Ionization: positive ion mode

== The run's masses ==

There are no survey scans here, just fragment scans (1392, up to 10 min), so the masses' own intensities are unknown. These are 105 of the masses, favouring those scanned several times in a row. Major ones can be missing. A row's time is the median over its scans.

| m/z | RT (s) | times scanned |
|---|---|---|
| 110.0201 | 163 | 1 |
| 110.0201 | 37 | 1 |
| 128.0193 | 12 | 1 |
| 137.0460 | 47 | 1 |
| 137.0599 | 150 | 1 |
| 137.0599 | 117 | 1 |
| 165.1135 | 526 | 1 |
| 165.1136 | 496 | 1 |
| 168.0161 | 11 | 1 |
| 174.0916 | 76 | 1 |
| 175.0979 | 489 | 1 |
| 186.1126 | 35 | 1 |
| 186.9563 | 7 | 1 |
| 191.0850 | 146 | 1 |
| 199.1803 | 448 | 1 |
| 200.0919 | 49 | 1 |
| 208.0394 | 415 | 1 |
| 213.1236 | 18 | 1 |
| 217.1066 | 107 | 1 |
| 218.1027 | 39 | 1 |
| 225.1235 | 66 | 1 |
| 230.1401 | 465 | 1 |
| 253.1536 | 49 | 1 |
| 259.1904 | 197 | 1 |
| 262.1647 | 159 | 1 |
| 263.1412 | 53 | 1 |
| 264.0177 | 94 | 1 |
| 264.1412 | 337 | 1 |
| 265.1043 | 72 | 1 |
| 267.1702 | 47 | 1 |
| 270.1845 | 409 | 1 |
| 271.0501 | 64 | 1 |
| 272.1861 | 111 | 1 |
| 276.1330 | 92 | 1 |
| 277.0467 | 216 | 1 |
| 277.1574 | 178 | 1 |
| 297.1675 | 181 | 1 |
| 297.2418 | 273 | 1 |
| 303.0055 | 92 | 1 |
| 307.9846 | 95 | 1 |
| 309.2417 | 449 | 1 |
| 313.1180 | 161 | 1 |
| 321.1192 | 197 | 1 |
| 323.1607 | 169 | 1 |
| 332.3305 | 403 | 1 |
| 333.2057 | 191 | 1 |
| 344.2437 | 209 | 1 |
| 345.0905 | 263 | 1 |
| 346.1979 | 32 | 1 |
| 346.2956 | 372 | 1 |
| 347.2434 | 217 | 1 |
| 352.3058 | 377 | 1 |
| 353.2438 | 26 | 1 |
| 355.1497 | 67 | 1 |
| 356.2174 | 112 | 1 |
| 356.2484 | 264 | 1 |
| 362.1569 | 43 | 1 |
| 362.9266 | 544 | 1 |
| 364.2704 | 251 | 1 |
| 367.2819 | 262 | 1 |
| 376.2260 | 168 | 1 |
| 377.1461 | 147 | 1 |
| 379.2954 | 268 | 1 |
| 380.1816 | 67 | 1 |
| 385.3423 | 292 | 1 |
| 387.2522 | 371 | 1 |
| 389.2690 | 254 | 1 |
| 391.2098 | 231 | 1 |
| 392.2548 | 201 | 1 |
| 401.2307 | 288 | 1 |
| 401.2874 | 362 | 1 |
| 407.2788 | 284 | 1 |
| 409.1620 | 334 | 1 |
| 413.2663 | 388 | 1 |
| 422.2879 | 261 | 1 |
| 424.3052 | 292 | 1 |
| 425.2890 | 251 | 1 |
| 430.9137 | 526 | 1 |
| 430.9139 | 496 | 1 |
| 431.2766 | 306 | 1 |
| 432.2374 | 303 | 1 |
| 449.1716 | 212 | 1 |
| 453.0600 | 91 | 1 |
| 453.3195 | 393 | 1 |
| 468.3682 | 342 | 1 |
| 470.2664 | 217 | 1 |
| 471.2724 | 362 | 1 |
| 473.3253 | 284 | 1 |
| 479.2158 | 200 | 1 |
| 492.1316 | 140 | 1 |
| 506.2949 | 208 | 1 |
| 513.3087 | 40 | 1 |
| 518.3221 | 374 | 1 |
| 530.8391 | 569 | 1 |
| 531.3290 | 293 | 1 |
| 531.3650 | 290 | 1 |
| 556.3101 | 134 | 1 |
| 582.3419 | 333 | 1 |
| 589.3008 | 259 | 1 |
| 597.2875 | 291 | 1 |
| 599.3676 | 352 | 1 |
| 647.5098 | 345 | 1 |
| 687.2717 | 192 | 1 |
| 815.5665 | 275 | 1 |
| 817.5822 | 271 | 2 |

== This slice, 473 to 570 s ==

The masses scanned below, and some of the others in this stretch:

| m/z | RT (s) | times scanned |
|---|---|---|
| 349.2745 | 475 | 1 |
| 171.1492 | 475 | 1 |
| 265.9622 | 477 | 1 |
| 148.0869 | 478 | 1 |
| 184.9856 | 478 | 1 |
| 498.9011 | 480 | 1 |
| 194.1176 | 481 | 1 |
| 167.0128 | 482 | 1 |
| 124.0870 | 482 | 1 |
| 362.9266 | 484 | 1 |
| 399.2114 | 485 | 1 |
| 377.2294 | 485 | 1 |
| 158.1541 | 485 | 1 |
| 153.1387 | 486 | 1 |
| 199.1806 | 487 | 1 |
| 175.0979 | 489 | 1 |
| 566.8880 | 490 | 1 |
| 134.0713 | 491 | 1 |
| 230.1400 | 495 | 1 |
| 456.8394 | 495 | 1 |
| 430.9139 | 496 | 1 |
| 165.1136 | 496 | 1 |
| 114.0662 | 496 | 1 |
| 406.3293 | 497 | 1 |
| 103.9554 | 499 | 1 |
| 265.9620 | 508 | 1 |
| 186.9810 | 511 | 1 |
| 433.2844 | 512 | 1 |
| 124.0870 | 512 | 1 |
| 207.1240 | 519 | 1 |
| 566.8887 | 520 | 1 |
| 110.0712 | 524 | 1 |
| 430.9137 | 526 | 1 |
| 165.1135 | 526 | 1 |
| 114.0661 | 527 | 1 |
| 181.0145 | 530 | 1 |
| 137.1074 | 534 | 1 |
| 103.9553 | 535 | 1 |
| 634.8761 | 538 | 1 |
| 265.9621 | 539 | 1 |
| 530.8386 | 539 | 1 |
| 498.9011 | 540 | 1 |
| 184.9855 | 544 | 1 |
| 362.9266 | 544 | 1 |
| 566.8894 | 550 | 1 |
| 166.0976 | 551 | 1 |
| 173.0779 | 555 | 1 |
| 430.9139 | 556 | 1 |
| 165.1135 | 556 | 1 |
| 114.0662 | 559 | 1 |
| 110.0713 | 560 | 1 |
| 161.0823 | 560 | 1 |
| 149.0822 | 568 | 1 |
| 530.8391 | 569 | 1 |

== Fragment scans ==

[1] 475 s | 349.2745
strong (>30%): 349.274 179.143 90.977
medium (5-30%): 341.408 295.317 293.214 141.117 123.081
Ion C22H37O3+, likely [M+H]+ of C22H36O3; structure open. This scan alone may not settle the call.
Structure candidates for C22H36O3 [M+H]+, most likely first: 45% 12,15-Epoxy-13,14-dimethyleicosa-10,12,14-trienoic acid, CCCCCc1oc(C=CCCCCCCCCC(=O)O)c(C)c1C; 4% 10-(4-octylfuran-3-yl)dec-8-enoic acid, CCCCCCCCc1cocc1CC=CCCCCCCC(=O)O; 51% other
Peaks: 123.081 = C8H11O+; 179.143 = C12H19O+ (loss of C10H18O2); 349.274 = precursor

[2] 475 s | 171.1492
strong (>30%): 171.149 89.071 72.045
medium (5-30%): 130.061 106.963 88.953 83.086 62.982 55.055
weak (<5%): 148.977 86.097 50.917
[M+H]+ of C9H18N2O; best candidate, uncertain: 3-Cyclohexyl-1,1-dimethylurea, CN(C)C(=O)NC1CCCCC1.
Structure candidates for C9H18N2O [M+H]+, most likely first: 55% 3-Cyclohexyl-1,1-dimethylurea, CN(C)C(=O)NC1CCCCC1; 45% other
Peaks: 55.055 = C4H7+ (loss of C5H12N2O); 72.045 = C3H6NO+ (loss of C6H13N); 83.086 = C6H11+ (loss of C3H8N2O); 86.097 = C5H12N+ (loss of C4H7NO); 89.071 = C3H9N2O+ (loss of C6H10); 171.149 = precursor

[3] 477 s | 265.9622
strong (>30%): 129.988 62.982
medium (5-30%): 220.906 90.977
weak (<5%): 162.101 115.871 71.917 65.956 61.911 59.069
Likely inorganic or metal-containing ion.

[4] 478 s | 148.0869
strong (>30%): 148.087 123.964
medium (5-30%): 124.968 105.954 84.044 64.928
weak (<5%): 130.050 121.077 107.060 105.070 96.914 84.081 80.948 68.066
Tentative composition C8H10N3+. This scan alone may not settle the call.

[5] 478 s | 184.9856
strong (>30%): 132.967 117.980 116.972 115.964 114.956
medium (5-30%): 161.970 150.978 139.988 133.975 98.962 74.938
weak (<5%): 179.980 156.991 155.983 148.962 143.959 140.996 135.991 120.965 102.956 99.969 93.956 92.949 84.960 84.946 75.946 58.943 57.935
Likely inorganic or metal-containing ion.

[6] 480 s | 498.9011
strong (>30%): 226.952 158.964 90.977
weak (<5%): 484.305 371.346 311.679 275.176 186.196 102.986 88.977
Likely salt cluster ion.

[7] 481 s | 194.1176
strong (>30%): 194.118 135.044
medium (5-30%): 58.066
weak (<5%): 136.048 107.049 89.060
[M]+ of C11H16NO2; best candidate, uncertain: (4-carboxyphenyl)methyl-trimethylazanium, C[N+](C)(C)Cc1ccc(C(=O)O)cc1.
Structure candidates for C11H16NO2 [M]+, most likely first: 58% (4-carboxyphenyl)methyl-trimethylazanium, C[N+](C)(C)Cc1ccc(C(=O)O)cc1; 6% (3-carboxyphenyl)methyl-trimethylazanium, C[N+](C)(C)Cc1cccc(C(=O)O)c1; 36% other
Peaks: 58.066 = C3H8N+ (loss of C8H8O2); 107.049 = C7H7O+ (loss of C4H9NO); 135.044 = C8H7O2+ (loss of C3H9N); 194.118 = precursor

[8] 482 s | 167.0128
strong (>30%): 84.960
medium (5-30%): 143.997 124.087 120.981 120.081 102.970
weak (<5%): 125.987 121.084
Reads as calcium adduct ion (CaC5H7N2O2+).

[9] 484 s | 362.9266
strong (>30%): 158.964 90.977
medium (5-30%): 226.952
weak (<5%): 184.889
Likely salt cluster ion.

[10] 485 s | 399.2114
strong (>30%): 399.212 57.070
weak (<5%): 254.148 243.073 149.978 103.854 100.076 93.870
Small ions: 100.076 C5H10NO+, 57.070 C4H9+. No formula scored well. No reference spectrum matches.

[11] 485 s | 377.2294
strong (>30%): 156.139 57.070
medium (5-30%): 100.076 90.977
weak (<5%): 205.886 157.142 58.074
Small ions: 156.139 C9H18NO+, 100.076 C5H10NO+, 57.070 C4H9+. Formula candidates: C17H33N2O7+, score 0.13. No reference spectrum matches.

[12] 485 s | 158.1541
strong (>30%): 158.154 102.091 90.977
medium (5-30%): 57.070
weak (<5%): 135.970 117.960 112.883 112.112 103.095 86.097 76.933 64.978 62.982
Ion C9H20NO+, likely [M+H]+ of C9H19NO; structure open.
Peaks: 57.070 = C4H9+ (loss of C5H11NO); 102.091 = C5H12NO+ (loss of C4H8); 112.112 = C7H14N+ (loss of C2H6O); 158.154 = precursor

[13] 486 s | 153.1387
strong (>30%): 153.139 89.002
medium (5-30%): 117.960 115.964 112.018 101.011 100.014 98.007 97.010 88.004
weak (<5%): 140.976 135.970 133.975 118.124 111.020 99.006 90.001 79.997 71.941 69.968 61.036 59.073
Tentative composition C9H17N2+. This ion alone may not settle the call. Some main peaks are unassigned, so the spectrum may be mixed.

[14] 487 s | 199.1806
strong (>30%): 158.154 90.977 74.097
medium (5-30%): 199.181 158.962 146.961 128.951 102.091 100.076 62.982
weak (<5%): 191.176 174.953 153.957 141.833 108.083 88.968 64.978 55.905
Tentative composition C11H23N2O+.
Peaks: 74.097 = C4H12N+ (loss of C7H11NO); 100.076 = C5H10NO+ (loss of C6H13N); 102.091 = C5H12NO+ (loss of C6H11N); 158.154 = C9H20NO+ (loss of C2H3N); 199.181 = precursor

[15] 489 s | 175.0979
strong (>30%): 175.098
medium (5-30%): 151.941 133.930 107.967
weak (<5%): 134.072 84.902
Tentative composition C9H11N4+. This spectrum alone may not be enough to confirm it.

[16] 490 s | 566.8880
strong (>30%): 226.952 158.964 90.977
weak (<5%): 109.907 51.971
Likely salt cluster ion.

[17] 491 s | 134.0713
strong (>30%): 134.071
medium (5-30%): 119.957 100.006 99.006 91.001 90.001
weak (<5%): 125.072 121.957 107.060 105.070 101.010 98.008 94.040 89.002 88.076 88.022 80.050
Tentative composition C7H8N3+. This spectrum alone may not be enough to confirm it.

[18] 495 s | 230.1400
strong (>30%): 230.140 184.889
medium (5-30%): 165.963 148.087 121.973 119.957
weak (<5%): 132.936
Tentative composition C12H16N5+. This ion alone may not settle the call.

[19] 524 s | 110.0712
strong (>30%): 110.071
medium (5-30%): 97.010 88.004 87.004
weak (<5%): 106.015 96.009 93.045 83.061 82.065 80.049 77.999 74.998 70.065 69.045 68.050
Tentative composition C5H8N3+. This spectrum alone may not be enough to confirm it.

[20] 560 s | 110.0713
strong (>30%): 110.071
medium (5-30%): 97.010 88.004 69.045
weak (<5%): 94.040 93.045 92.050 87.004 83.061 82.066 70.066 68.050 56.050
Ion formula C5H8N3+; adduct and structure open.

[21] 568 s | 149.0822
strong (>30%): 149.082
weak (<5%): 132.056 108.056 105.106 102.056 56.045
Ion formula C7H9N4+; adduct and structure open.
Peaks: 108.056 = C5H6N3+ (loss of C2H3N); 132.056 = C7H6N3+ (loss of NH3); 149.082 = precursor

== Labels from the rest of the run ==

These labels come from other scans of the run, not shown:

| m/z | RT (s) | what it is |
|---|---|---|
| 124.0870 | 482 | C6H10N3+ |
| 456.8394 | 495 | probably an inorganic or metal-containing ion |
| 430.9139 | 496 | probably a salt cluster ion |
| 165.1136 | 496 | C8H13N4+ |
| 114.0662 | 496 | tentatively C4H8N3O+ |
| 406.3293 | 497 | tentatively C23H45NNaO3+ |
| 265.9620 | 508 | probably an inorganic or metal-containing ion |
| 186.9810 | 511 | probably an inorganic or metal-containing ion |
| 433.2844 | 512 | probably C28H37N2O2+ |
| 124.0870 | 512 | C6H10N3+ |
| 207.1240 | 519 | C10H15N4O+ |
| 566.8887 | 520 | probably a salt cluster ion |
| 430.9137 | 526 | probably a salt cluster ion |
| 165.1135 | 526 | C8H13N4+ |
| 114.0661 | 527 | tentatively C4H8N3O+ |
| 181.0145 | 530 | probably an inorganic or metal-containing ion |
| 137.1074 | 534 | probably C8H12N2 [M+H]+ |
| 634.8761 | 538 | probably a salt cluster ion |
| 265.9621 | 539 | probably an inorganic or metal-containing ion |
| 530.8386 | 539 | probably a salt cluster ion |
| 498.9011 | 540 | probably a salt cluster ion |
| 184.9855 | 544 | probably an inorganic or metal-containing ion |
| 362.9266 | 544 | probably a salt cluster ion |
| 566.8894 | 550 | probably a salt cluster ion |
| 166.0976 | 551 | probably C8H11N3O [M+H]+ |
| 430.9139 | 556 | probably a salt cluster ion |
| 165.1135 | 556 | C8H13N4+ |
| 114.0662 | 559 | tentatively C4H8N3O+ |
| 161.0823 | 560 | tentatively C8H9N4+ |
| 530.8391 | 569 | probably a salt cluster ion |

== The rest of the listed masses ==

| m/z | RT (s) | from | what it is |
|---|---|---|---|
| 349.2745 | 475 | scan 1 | probably C22H36O3 [M+H]+ |
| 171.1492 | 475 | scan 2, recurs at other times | tentatively 3-Cyclohexyl-1,1-dimethylurea, C9H18N2O [M+H]+ (perhaps background, or a peak's tail) |
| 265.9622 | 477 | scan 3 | probably an inorganic or metal-containing ion |
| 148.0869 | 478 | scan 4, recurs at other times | tentatively C8H10N3+ (perhaps background, or a peak's tail) |
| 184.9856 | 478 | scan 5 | probably an inorganic or metal-containing ion |
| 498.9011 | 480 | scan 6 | probably a salt cluster ion |
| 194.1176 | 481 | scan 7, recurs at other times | tentatively (4-carboxyphenyl)methyl-trimethylazanium, C11H16NO2 [M]+, usually a lab contaminant (perhaps background, or a peak's tail) |
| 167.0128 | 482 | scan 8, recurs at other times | probably a calcium adduct ion (perhaps background, or a peak's tail) |
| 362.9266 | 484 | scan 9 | probably a salt cluster ion |
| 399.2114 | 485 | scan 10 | unknown |
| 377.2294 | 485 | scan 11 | unknown |
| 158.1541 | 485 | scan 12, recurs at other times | probably C9H19NO [M+H]+ (perhaps background, or a peak's tail) |
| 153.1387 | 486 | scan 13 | tentatively C9H17N2+ (the spectrum may be mixed) |
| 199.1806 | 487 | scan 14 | tentatively C11H23N2O+ |
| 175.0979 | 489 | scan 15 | tentatively C9H11N4+ |
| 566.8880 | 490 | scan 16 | probably a salt cluster ion |
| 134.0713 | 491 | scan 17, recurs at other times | tentatively C7H8N3+ (perhaps background, or a peak's tail) |
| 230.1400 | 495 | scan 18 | tentatively C12H16N5+ |
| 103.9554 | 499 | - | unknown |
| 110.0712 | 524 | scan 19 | tentatively C5H8N3+ |
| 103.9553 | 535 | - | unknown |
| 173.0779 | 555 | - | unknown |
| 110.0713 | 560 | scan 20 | probably C5H8N3+ |
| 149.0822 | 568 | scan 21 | C7H9N4+ |